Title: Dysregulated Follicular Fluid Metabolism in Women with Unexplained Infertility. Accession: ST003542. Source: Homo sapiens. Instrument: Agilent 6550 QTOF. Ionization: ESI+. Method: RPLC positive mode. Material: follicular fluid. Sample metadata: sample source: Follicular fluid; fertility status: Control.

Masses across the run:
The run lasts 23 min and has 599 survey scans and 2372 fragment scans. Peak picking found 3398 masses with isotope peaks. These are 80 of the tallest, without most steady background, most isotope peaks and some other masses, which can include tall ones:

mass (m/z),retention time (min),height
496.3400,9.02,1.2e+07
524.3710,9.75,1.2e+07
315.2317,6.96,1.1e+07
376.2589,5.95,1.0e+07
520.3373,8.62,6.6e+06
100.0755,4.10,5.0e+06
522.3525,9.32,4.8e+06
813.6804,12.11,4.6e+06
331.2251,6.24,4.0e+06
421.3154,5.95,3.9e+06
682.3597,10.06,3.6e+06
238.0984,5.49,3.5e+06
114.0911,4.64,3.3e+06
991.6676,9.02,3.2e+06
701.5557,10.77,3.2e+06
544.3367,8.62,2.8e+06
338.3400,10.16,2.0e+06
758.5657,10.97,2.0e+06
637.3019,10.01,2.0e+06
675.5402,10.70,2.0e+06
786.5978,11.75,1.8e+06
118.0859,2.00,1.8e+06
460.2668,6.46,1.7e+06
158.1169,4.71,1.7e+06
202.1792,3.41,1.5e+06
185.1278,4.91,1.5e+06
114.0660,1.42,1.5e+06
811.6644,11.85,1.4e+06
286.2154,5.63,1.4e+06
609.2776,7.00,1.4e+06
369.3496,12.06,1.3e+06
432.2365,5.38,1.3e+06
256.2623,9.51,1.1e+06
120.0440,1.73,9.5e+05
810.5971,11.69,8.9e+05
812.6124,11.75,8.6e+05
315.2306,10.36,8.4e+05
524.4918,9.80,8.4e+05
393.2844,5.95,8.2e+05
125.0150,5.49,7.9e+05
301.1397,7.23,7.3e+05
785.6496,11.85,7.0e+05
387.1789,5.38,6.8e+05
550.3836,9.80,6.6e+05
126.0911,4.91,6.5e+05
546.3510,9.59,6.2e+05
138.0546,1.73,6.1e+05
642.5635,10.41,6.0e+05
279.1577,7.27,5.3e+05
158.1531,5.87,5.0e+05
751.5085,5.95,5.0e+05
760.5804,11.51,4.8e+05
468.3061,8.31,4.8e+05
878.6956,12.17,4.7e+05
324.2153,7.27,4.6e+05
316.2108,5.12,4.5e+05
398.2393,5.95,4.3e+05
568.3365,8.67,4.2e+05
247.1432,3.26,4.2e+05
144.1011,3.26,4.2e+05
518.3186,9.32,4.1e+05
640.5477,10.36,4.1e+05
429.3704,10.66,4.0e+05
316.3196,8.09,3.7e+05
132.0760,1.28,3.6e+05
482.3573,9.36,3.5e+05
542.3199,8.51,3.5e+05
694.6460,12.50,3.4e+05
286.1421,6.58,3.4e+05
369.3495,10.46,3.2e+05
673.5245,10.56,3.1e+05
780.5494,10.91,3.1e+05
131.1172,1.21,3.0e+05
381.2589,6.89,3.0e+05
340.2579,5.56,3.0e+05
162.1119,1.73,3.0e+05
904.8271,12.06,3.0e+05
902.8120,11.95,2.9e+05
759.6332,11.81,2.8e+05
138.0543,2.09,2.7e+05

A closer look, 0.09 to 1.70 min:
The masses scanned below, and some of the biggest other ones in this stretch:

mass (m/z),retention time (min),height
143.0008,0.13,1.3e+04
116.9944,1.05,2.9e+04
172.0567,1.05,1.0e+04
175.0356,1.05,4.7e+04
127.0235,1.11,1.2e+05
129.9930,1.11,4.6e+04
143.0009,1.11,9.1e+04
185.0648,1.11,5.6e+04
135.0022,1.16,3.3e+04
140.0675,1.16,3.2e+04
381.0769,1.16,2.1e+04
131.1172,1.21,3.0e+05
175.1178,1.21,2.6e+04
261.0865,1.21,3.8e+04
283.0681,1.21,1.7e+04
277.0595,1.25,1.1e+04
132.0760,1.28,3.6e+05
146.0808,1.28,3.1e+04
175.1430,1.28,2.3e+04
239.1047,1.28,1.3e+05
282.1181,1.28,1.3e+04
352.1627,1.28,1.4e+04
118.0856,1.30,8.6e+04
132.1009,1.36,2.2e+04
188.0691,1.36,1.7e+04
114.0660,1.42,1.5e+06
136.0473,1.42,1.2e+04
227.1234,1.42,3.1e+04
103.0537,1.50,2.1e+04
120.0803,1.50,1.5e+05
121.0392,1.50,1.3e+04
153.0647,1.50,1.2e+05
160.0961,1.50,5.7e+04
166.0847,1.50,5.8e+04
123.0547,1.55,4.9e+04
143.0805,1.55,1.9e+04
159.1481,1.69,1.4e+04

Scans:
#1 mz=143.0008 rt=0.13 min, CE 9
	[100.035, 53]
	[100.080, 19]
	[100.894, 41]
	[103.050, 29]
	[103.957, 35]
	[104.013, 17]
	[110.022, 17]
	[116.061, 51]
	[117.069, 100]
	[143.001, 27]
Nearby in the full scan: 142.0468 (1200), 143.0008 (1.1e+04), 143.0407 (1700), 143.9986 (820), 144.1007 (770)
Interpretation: Fragments with one fitting formula: 110.022 C5H4NO2+. Formula: undetermined. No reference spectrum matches.

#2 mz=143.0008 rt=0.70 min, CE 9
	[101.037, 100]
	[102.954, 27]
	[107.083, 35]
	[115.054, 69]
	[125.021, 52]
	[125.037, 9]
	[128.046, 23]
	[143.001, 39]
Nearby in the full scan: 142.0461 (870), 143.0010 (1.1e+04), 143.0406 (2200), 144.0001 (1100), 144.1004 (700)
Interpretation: Formula: undetermined. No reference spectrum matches.

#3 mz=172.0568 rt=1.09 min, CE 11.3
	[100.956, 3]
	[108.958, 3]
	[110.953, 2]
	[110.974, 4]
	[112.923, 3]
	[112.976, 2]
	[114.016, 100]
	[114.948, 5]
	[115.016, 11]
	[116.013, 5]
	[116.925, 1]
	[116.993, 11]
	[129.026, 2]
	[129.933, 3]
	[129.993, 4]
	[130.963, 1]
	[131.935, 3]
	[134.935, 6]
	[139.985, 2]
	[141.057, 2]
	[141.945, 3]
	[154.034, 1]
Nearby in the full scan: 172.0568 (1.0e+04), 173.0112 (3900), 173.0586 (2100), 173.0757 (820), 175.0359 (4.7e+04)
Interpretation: Likely magnesium adduct ion: MgC5H9N4Na+. Confidence 0.55.

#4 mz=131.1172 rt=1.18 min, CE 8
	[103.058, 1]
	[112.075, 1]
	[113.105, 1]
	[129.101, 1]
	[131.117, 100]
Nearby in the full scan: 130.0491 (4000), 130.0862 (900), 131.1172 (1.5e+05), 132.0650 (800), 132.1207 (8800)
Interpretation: Ion formula C6H15N2O+; adduct and structure open. A better scan would help confirm this.

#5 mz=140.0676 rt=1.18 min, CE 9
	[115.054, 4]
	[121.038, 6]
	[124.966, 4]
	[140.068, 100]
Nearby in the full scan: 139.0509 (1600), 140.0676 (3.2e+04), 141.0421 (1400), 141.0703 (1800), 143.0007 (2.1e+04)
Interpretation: Tentative composition C5H11NNaO2+. Another ion of the same compound would help confirm this.

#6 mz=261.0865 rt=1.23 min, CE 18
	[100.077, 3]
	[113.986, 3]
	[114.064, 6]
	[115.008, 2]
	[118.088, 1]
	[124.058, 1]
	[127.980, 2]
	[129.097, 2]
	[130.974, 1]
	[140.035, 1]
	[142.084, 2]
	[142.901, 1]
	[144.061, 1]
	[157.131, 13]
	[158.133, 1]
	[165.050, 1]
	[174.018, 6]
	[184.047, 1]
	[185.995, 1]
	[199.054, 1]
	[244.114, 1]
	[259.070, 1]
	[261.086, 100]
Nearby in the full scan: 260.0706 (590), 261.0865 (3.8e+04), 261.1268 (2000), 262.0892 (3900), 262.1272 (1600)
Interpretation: Ion formula C8H18N2NaO4S+; adduct and structure open. A better scan would help confirm this.

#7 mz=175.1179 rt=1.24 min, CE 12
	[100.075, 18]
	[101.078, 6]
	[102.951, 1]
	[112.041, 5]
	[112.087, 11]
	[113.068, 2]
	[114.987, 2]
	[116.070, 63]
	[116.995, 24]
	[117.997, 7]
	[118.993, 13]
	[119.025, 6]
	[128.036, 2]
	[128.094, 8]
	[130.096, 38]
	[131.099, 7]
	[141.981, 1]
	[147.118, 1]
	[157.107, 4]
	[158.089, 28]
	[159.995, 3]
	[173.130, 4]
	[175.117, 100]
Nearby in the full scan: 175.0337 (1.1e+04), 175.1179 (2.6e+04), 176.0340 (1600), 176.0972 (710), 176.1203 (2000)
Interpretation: [M+H]+ of C6H14N4O2; a weak lead is Arginine, NC(N)=NCCCC(N)C(=O)O or something close to it. A better scan would help confirm this. Confidence 0.58.
Annotated peaks:
  175.117 precursor
  157.107 C6H13N4O+
  130.096 C5H12N3O+
  116.070 C5H10NO2+
  112.087 C5H10N3+
  100.075 C5H10NO+
Possible structures for C6H14N4O2 [M+H]+ (probability):
  Arginine, NC(N)=NCCCC(N)C(=O)O (0.41)
  other (0.59)

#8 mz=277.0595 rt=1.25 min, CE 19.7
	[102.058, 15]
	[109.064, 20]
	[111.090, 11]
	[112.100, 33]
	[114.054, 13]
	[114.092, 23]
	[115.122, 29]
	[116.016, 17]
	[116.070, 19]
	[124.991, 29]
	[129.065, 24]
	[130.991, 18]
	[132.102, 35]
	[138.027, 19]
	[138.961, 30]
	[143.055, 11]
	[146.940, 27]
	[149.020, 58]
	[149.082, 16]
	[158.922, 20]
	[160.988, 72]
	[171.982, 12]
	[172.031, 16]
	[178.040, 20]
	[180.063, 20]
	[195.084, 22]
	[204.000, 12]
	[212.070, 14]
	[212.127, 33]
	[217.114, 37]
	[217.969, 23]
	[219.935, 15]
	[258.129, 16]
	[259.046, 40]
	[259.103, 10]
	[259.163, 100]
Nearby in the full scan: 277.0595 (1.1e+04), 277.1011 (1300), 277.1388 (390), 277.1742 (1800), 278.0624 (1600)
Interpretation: Fragments with one fitting formula: 116.070 C5H10NO2+, 114.054 C5H8NO2+, 111.090 C6H11N2+. Formula: undetermined. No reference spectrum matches.

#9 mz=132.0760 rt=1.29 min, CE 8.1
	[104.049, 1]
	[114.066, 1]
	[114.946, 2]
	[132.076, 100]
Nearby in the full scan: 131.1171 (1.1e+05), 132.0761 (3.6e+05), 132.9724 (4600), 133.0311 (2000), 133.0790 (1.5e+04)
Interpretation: Likely formula C4H9N3O2 ([M+H]+, ion C4H10N3O2+).

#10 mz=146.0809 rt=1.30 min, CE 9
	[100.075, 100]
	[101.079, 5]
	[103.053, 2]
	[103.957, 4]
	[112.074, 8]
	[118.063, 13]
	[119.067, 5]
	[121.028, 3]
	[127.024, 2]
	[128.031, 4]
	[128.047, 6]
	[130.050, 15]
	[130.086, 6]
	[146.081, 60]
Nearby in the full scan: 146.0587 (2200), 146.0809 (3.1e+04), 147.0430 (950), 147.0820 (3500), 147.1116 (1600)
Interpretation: Tentative composition C6H12NO3+. Confidence 0.90.
Annotated peaks:
  146.081 precursor
  130.050 C5H8NO3+
  100.075 C5H10NO+

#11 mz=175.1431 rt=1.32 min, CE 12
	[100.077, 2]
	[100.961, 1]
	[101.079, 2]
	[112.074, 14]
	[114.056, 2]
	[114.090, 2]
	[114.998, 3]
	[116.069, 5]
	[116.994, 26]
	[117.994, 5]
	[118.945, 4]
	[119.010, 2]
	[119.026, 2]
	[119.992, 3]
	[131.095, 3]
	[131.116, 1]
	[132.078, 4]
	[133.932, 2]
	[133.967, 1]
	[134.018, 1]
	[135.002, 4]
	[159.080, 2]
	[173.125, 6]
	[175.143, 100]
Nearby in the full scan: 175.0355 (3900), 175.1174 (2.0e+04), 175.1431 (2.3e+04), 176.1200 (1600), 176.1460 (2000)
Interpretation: Fragments with one fitting formula: 116.069 C5H10NO2+. Formula: undetermined. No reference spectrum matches. The spectrum may be mixed.

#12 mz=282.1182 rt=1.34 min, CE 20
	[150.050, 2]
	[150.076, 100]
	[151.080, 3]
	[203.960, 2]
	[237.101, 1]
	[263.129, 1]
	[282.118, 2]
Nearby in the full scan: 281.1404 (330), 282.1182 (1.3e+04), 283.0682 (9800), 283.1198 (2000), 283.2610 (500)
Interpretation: Tentative composition C11H16N5O4+. Confidence 0.88.
Annotated peaks:
  282.118 precursor
  150.076 C6H8N5+

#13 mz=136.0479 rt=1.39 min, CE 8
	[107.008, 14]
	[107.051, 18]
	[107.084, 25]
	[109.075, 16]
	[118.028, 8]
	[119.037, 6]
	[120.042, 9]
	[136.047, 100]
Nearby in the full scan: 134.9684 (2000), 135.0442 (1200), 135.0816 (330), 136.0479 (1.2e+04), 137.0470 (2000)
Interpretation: Formula: undetermined. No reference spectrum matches.

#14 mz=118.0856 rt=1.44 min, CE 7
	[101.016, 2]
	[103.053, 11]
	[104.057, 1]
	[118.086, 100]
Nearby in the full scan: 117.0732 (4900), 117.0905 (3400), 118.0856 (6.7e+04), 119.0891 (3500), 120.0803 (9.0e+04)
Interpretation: Ion formula C5H12NO2+; adduct and structure open.

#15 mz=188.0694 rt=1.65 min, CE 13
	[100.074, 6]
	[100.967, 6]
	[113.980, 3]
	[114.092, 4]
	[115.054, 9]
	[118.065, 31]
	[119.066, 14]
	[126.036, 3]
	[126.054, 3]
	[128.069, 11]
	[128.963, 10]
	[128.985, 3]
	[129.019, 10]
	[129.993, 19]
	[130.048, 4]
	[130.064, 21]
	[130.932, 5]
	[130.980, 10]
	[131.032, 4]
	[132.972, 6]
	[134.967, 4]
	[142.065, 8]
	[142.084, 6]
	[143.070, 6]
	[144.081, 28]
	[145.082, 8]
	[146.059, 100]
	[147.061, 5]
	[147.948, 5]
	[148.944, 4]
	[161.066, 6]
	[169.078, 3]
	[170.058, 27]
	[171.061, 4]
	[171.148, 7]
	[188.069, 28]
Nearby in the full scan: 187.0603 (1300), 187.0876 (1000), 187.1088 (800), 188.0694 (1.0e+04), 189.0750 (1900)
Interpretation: Ion formula C11H10NO2+; adduct and structure open. Confidence 0.99.
Annotated peaks:
  188.069 precursor
  146.059 C9H8NO+
  144.081 C10H10N+
  142.065 C10H8N+
  130.064 C9H8N+
  118.065 C8H8N+
  115.054 C9H7+

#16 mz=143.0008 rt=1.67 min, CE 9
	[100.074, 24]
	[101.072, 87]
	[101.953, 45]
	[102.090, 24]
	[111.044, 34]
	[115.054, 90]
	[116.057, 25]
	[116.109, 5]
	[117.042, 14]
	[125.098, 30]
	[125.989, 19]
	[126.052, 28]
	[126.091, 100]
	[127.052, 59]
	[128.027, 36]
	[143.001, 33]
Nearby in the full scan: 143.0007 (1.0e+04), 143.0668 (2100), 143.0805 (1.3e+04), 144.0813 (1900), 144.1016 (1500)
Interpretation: Formula: undetermined. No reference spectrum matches. The spectrum may be mixed.

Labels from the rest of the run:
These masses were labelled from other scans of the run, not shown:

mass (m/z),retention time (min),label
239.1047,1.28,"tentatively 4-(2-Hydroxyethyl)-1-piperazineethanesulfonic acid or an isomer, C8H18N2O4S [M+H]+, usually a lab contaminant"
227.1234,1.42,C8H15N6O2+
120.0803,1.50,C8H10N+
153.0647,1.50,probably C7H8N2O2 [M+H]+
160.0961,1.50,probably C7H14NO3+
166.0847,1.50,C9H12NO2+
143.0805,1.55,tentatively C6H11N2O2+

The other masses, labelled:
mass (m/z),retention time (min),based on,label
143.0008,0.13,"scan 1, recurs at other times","not assigned (perhaps background, or a peak's tail)"
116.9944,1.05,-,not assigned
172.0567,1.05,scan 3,probably a magnesium adduct ion
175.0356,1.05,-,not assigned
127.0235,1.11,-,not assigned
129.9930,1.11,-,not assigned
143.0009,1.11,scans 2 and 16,not assigned
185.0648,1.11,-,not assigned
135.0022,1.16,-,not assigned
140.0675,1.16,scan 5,tentatively C5H11NNaO2+
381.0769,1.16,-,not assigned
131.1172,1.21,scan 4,probably C6H15N2O+
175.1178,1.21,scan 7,"tentatively Arginine or an isomer, C6H14N4O2 [M+H]+"
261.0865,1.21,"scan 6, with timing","probably [M+Na]+ of the molecule that gives 239.1047 (C8H18N2O4S), usually a lab contaminant"
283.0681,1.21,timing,"probably [M+2Na-H]+ of the molecule that gives 239.1047 (C8H18N2O4S), usually a lab contaminant"
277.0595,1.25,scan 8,not assigned
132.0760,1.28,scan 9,probably C4H9N3O2 [M+H]+
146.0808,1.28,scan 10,tentatively C6H12NO3+
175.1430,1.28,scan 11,not assigned
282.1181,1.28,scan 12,tentatively C11H16N5O4+
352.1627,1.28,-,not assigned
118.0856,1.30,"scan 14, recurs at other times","probably C5H12NO2+ (perhaps background, or a peak's tail)"
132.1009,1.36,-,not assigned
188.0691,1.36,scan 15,C11H10NO2+
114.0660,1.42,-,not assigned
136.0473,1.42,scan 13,not assigned
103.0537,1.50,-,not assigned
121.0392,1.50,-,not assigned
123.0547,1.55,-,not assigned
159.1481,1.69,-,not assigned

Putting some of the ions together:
- At 1.28 min, 3 masses probably come from one molecule, tentatively 4-(2-Hydroxyethyl)-1-piperazineethanesulfonic acid or an isomer (C8H18N2O4S), usually a lab contaminant: 239.1047 [M+H]+, 261.0865 [M+Na]+ and 283.0681 [M+2Na-H]+.